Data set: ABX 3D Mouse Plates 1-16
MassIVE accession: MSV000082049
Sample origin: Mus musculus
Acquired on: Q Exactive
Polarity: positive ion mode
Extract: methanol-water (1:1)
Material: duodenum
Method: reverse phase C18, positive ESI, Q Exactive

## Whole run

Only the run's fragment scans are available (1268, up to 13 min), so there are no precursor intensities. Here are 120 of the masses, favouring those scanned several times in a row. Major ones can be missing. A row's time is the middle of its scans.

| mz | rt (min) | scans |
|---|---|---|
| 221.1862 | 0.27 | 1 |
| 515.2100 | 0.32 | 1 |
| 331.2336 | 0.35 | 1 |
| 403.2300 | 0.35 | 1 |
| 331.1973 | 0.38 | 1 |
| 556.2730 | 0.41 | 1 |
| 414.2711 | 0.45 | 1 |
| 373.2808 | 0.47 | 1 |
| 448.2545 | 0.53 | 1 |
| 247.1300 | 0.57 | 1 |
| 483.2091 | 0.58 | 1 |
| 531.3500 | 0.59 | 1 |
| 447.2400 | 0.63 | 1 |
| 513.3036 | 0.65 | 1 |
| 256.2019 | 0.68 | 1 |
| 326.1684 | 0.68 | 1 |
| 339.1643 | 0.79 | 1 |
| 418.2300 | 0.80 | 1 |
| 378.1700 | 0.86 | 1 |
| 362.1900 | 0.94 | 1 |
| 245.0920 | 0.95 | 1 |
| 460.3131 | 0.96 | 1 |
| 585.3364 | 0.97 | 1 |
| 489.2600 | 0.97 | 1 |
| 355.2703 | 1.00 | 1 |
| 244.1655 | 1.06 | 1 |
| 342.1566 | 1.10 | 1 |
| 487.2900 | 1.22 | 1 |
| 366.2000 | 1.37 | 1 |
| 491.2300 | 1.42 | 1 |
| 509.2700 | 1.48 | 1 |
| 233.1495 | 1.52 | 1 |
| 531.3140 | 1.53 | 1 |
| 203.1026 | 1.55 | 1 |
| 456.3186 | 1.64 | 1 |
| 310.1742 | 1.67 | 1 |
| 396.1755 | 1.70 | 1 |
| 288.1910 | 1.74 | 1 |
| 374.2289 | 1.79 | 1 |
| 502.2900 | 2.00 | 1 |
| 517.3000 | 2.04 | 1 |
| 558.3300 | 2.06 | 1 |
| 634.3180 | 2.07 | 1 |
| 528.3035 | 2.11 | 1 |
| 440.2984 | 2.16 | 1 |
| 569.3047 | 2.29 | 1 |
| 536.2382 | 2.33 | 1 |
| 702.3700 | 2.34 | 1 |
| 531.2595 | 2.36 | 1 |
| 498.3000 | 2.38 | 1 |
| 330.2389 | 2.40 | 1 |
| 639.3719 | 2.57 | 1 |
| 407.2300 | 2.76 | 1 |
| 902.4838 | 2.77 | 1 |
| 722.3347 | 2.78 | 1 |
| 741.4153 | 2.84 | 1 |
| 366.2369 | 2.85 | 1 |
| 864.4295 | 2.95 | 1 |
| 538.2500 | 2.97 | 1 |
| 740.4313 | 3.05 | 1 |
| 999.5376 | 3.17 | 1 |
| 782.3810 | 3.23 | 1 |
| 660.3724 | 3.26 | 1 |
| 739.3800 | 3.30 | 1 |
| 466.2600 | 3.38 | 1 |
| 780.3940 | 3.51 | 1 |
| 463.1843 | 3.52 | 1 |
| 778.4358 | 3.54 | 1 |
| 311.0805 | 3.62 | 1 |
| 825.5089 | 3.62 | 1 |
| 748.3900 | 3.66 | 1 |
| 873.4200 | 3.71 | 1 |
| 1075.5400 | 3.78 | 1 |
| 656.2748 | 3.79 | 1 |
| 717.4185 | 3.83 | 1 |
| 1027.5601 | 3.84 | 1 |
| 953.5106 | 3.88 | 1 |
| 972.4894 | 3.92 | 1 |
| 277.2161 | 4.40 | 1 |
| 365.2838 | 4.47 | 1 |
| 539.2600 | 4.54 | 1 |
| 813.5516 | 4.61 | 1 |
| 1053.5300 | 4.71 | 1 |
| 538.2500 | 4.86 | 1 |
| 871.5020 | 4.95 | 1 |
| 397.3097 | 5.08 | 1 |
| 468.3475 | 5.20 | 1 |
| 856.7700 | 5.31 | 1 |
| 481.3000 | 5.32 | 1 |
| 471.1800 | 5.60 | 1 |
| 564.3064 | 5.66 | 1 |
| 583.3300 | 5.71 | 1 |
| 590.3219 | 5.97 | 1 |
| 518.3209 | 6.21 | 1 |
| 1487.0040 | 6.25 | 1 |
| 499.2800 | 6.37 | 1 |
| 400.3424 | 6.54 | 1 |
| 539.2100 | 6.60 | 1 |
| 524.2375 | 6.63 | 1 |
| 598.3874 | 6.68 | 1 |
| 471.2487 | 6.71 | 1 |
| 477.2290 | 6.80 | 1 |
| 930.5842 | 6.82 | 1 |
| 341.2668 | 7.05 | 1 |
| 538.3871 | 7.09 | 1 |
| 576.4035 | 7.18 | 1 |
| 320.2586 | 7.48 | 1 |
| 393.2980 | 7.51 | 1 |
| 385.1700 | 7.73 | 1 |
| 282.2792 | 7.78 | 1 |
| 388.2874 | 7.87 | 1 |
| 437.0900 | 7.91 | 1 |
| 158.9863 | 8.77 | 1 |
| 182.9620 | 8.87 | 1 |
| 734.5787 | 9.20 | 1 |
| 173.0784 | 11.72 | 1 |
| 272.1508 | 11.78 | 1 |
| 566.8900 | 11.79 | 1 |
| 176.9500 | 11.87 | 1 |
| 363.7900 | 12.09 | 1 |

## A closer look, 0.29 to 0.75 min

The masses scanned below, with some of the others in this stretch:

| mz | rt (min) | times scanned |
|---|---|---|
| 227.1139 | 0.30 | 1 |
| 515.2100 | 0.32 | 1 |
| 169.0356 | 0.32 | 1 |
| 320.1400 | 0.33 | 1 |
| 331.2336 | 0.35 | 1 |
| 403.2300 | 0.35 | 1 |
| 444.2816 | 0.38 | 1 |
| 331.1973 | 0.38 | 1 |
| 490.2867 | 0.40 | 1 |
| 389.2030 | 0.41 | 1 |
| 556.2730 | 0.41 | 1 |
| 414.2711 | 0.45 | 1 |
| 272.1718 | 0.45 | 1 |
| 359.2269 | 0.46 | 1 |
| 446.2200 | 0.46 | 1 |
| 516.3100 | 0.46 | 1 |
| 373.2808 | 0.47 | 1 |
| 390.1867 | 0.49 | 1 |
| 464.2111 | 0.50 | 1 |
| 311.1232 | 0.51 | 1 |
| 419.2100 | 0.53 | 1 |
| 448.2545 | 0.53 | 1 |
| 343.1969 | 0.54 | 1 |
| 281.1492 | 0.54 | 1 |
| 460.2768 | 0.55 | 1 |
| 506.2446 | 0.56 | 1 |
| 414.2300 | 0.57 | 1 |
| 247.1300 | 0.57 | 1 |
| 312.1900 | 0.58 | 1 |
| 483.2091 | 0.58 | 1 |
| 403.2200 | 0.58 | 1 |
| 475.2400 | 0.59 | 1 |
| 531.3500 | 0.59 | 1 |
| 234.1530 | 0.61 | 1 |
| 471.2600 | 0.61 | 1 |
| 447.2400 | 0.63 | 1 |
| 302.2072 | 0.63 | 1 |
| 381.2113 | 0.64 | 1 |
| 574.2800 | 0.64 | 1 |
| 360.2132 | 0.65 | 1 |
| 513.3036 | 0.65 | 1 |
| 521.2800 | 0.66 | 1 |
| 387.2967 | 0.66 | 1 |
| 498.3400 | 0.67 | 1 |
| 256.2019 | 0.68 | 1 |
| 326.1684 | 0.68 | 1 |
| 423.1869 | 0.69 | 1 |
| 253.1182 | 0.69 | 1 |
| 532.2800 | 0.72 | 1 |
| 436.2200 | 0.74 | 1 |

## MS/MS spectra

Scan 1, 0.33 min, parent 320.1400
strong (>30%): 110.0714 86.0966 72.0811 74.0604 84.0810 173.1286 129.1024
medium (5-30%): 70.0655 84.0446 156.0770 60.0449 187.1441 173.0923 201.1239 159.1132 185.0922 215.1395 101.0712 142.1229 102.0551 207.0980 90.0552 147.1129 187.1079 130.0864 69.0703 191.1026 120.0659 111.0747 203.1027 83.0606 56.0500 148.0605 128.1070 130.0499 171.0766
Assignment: Fragments with one fitting formula: 110.0714 C5H8N3+, 86.0966 C5H12N+, 84.0810 C5H10N+, 74.0604 C3H8NO+, 72.0811 C4H10N+. Commonly read as 110.0714 (histidine immonium), 86.0966 (leucine or isoleucine immonium), 84.0810 (lysine or pipecolate immonium), though other structures fit. Formula candidates: C19H18N3O2+, score 0.16.

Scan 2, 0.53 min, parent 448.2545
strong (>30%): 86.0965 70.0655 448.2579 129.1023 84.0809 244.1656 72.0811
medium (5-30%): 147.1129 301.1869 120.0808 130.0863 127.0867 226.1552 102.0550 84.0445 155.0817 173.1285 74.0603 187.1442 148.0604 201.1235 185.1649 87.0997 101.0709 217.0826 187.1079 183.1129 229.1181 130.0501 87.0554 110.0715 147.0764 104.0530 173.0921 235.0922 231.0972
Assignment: Fragments with one fitting formula: 147.1129 C6H15N2O2+, 86.0965 C5H12N+, 84.0809 C5H10N+, 72.0811 C4H10N+, 70.0655 C4H8N+. Commonly read as 86.0965 (leucine or isoleucine immonium), 84.0809 (lysine or pipecolate immonium), 70.0655 (proline immonium), though other structures fit.

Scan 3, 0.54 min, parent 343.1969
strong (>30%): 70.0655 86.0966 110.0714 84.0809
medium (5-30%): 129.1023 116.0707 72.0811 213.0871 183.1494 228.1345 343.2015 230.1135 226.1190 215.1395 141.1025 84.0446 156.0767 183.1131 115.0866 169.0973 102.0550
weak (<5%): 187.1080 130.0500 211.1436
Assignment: Tentatively Leu-Asn-Pro, CC(C)CC(N)C(=O)NC(CC(N)=O)C(=O)N1CCCC1C(=O)O or a related isomer (C15H26N4O5, [M+H]+). Confidence 0.52.
Possible structures for C15H26N4O5 [M+H]+ (probability): Leu-Asn-Pro, CC(C)CC(N)C(=O)NC(CC(N)=O)C(=O)N1CCCC1C(=O)O: 38%; Ile-Asn-Pro, CCC(C)C(N)C(=O)NC(CC(N)=O)C(=O)N1CCCC1C(=O)O: 7%; other: 55%

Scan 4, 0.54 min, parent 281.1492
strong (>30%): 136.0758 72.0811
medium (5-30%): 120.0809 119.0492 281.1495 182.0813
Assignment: Tentatively Val-Tyr, CC(C)C(N)C(=O)NC(Cc1ccc(O)cc1)C(=O)O or a related isomer (C14H20N2O4, [M+H]+). Confidence 0.69. Likely class: Carboxylic acids and derivatives.
Possible structures for C14H20N2O4 [M+H]+ (probability): Val-Tyr, CC(C)C(N)C(=O)NC(Cc1ccc(O)cc1)C(=O)O: 22%; Tyrosyl-Valine, CC(C)C(NC(=O)C(N)Cc1ccc(O)cc1)C(=O)O: 5%; other: 73%

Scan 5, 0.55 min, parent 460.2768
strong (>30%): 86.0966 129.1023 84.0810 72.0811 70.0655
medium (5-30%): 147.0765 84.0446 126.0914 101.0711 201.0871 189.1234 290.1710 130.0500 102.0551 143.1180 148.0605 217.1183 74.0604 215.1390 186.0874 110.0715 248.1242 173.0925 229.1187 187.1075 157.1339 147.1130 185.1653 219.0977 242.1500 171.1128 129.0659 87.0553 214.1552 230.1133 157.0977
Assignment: Best ion formula, uncertain: C20H38N5O7+. Another ion of the same compound would help confirm this. Confidence 0.89.

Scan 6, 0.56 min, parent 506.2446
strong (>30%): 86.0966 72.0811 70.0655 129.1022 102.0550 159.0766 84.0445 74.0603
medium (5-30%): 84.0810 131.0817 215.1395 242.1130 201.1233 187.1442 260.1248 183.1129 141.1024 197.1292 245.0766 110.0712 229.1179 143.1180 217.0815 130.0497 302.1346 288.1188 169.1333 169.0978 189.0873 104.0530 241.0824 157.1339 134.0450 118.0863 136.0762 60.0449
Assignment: Best ion formula, uncertain: C20H36N5O10+. Confidence 0.65.

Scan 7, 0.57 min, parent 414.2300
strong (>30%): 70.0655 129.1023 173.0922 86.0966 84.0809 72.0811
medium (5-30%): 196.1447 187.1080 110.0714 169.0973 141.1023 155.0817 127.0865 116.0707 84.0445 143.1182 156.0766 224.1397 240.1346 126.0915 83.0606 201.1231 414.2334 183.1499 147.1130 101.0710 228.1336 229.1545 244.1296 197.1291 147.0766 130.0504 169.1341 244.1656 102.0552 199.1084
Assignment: Fragments with one fitting formula: 173.0922 C7H13N2O3+, 86.0966 C5H12N+, 84.0809 C5H10N+, 72.0811 C4H10N+, 70.0655 C4H8N+. Commonly read as 86.0966 (leucine or isoleucine immonium), 84.0809 (lysine or pipecolate immonium), 70.0655 (proline immonium), though other structures fit.

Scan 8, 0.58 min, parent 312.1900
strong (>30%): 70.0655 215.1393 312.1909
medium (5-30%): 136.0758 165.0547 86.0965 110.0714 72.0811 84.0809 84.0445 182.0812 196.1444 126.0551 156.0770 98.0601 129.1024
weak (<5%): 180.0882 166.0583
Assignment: C15H26N3O4+; most likely C15H25N3O4 as [M+H]+. No structure assigned. Confidence 0.76.

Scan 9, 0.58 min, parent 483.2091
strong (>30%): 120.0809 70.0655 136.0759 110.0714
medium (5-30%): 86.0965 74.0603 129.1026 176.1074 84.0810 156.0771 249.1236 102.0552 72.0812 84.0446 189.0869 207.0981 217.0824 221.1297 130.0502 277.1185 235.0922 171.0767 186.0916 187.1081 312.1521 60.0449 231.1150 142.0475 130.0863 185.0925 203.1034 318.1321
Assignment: C21H31N4O9+; most likely C21H30N4O9 as [M+H]+. No structure assigned. Confidence 0.89. Likely class: Polypeptides.
Possible structures for C21H30N4O9 [M+H]+ (probability): CC(O)C(NC(=O)C(CCC(=O)O)NC(=O)C(N)Cc1ccccc1)C(=O)NC(CO)C(=O)O (in silico): 9%; CC(O)C(NC(=O)C(N)Cc1ccccc1)C(=O)NC(CCC(=O)O)C(=O)NC(CO)C(=O)O (in silico): 5%; other: 86%

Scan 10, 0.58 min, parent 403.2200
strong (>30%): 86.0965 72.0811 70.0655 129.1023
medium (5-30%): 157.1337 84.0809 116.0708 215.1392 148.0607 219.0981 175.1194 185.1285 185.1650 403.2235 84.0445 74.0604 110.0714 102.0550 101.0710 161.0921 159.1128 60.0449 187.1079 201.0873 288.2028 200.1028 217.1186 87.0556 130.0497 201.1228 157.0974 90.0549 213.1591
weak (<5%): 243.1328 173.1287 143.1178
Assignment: Best ion formula, uncertain: C17H31N4O7+. Confidence 0.53.

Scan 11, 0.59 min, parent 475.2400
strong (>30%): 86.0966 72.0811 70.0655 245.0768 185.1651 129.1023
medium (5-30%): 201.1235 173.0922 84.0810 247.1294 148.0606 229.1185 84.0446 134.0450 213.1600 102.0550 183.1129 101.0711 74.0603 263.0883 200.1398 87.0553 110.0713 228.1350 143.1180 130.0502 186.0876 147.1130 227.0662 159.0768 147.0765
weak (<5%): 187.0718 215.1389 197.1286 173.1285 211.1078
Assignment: C20H35N4O9+; most likely C20H34N4O9 as [M+H]+. No structure assigned. Confidence 0.78. Likely class: Polypeptides.

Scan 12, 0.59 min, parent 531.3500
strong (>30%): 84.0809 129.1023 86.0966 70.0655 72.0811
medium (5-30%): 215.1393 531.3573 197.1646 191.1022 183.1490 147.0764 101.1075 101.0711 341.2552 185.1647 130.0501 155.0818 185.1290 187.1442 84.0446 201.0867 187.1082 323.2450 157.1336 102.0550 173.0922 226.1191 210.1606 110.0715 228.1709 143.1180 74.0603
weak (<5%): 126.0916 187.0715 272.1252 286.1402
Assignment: C24H47N6O7+; most likely C24H46N6O7 as [M+H]+. No structure assigned. Confidence 0.80. Likely class: Carboxylic acids and derivatives.

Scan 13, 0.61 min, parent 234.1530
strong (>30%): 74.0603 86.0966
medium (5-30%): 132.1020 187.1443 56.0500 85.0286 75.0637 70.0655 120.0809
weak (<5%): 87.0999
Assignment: C10H21N2O4+; most likely C10H20N2O4 as [M+H]+. No structure assigned. Confidence 0.93. Likely class: Carboxylic acids and derivatives. What was isolated is the M+1 isotope of that ion.

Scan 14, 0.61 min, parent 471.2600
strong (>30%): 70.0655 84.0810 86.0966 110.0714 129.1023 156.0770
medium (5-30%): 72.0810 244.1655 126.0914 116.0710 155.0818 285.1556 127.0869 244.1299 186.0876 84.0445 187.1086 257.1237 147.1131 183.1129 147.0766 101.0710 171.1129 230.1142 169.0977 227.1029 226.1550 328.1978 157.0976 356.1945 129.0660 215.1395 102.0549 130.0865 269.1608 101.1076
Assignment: Fragments with one fitting formula: 156.0770 C6H10N3O2+, 110.0714 C5H8N3+, 86.0966 C5H12N+, 84.0810 C5H10N+, 70.0655 C4H8N+. Commonly read as 110.0714 (histidine immonium), 86.0966 (leucine or isoleucine immonium), 84.0810 (lysine or pipecolate immonium), though other structures fit. Formula candidates: C25H35N4O5+, score 0.19.

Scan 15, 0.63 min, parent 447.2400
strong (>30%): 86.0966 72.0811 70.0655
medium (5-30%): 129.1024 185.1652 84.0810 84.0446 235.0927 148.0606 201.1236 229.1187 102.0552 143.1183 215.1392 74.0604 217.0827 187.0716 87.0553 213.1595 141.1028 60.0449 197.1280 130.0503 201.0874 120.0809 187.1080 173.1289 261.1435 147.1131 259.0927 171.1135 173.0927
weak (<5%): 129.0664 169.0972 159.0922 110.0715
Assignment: Best ion formula, uncertain: C18H35N6O5S+. The call may need more than this one scan. Confidence 0.55.

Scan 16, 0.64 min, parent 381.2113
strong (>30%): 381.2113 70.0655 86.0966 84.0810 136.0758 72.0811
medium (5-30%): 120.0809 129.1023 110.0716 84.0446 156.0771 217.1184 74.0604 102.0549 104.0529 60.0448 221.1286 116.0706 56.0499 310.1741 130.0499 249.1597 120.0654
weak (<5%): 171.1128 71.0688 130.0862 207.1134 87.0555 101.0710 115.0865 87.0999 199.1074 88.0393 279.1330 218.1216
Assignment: Fragments with one fitting formula: 136.0758 C8H10NO+, 86.0966 C5H12N+, 84.0810 C5H10N+, 72.0811 C4H10N+, 70.0655 C4H8N+. Commonly read as 136.0758 (tyrosine immonium), 86.0966 (leucine or isoleucine immonium), 84.0810 (lysine or pipecolate immonium), though other structures fit.

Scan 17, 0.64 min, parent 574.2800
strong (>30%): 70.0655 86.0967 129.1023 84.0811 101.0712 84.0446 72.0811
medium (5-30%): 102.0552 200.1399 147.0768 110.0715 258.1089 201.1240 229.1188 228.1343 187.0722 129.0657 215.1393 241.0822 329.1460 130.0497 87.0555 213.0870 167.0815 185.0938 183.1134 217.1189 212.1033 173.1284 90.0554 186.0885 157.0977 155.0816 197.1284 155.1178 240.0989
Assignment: Best ion formula, uncertain: C23H40N7O10+. Another ion of the same compound would help confirm this. Confidence 0.69.

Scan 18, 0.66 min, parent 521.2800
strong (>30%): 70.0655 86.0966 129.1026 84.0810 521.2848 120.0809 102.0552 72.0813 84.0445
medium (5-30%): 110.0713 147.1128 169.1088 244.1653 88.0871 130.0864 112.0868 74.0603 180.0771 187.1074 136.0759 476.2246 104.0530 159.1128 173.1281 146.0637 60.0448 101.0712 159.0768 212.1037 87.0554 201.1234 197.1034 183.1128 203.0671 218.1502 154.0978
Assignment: Fragments with one fitting formula: 120.0809 C8H10N+, 102.0552 C4H8NO2+, 86.0966 C5H12N+, 84.0810 C5H10N+, 70.0655 C4H8N+. Commonly read as 120.0809 (phenylalanine immonium), 86.0966 (leucine or isoleucine immonium), 84.0810 (lysine or pipecolate immonium), though other structures fit.

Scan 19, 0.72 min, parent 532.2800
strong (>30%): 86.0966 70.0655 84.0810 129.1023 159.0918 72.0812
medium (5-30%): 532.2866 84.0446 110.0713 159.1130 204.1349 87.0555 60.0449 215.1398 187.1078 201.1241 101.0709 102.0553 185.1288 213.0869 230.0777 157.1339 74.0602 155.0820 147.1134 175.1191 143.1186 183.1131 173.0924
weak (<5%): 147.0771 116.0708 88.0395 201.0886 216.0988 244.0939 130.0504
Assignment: Fragments with one fitting formula: 159.0918 C10H11N2+, 86.0966 C5H12N+, 84.0810 C5H10N+, 72.0812 C4H10N+, 70.0655 C4H8N+. Commonly read as 159.0918 (tryptophan immonium), 86.0966 (leucine or isoleucine immonium), 84.0810 (lysine or pipecolate immonium), though other structures fit. Formula candidates: C31H38N3O5+, score 0.22.

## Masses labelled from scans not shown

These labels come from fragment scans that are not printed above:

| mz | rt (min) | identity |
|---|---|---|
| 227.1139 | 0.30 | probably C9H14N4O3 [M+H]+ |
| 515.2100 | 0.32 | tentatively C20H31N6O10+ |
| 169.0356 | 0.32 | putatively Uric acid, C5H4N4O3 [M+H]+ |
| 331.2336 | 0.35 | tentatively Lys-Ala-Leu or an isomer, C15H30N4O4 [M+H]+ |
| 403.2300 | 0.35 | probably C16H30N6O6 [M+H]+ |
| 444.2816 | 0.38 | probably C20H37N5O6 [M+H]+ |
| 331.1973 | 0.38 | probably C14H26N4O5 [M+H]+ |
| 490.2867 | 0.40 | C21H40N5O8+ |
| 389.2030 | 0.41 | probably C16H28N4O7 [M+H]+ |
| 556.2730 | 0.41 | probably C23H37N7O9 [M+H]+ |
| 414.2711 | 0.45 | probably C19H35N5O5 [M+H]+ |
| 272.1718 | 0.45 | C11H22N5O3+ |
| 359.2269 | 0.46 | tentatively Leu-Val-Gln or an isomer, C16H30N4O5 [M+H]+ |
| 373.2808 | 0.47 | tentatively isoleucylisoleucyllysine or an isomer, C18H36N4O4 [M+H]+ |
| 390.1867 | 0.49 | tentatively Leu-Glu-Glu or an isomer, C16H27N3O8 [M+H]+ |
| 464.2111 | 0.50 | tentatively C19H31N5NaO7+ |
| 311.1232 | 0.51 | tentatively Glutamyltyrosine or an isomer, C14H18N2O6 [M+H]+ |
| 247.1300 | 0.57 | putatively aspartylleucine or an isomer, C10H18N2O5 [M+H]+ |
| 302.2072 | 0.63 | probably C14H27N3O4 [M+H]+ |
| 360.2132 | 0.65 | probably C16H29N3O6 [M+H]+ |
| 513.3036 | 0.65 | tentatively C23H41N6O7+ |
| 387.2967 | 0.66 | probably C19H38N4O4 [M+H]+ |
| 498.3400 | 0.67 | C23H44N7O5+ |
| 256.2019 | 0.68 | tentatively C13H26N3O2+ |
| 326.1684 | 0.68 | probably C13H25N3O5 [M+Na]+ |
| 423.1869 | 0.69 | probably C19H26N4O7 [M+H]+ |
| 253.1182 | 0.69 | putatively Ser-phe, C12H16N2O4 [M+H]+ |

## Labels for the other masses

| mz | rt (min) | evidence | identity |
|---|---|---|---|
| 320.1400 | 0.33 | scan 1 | unassigned |
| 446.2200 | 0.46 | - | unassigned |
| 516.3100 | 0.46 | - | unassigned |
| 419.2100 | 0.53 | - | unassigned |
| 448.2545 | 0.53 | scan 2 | unassigned |
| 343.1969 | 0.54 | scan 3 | tentatively Leu-Asn-Pro or an isomer, C15H26N4O5 [M+H]+ |
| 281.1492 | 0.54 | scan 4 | tentatively Val-Tyr or an isomer, C14H20N2O4 [M+H]+ |
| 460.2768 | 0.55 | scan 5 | tentatively C20H38N5O7+ |
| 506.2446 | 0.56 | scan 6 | tentatively C20H36N5O10+ |
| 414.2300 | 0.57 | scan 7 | unassigned |
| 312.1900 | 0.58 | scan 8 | probably C15H25N3O4 [M+H]+ |
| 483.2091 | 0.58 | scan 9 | probably C21H30N4O9 [M+H]+ |
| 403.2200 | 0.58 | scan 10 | tentatively C17H31N4O7+ |
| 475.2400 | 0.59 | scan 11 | probably C20H34N4O9 [M+H]+ |
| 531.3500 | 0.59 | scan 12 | probably C24H46N6O7 [M+H]+ |
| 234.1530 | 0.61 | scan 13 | perhaps an isotope peak of C10H21N2O4+ |
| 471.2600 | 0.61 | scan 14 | unassigned |
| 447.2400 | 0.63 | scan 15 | tentatively C18H35N6O5S+ |
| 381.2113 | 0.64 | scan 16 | unassigned |
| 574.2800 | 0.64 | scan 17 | tentatively C23H40N7O10+ |
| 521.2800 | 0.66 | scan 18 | unassigned |
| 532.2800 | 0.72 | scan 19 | unassigned |
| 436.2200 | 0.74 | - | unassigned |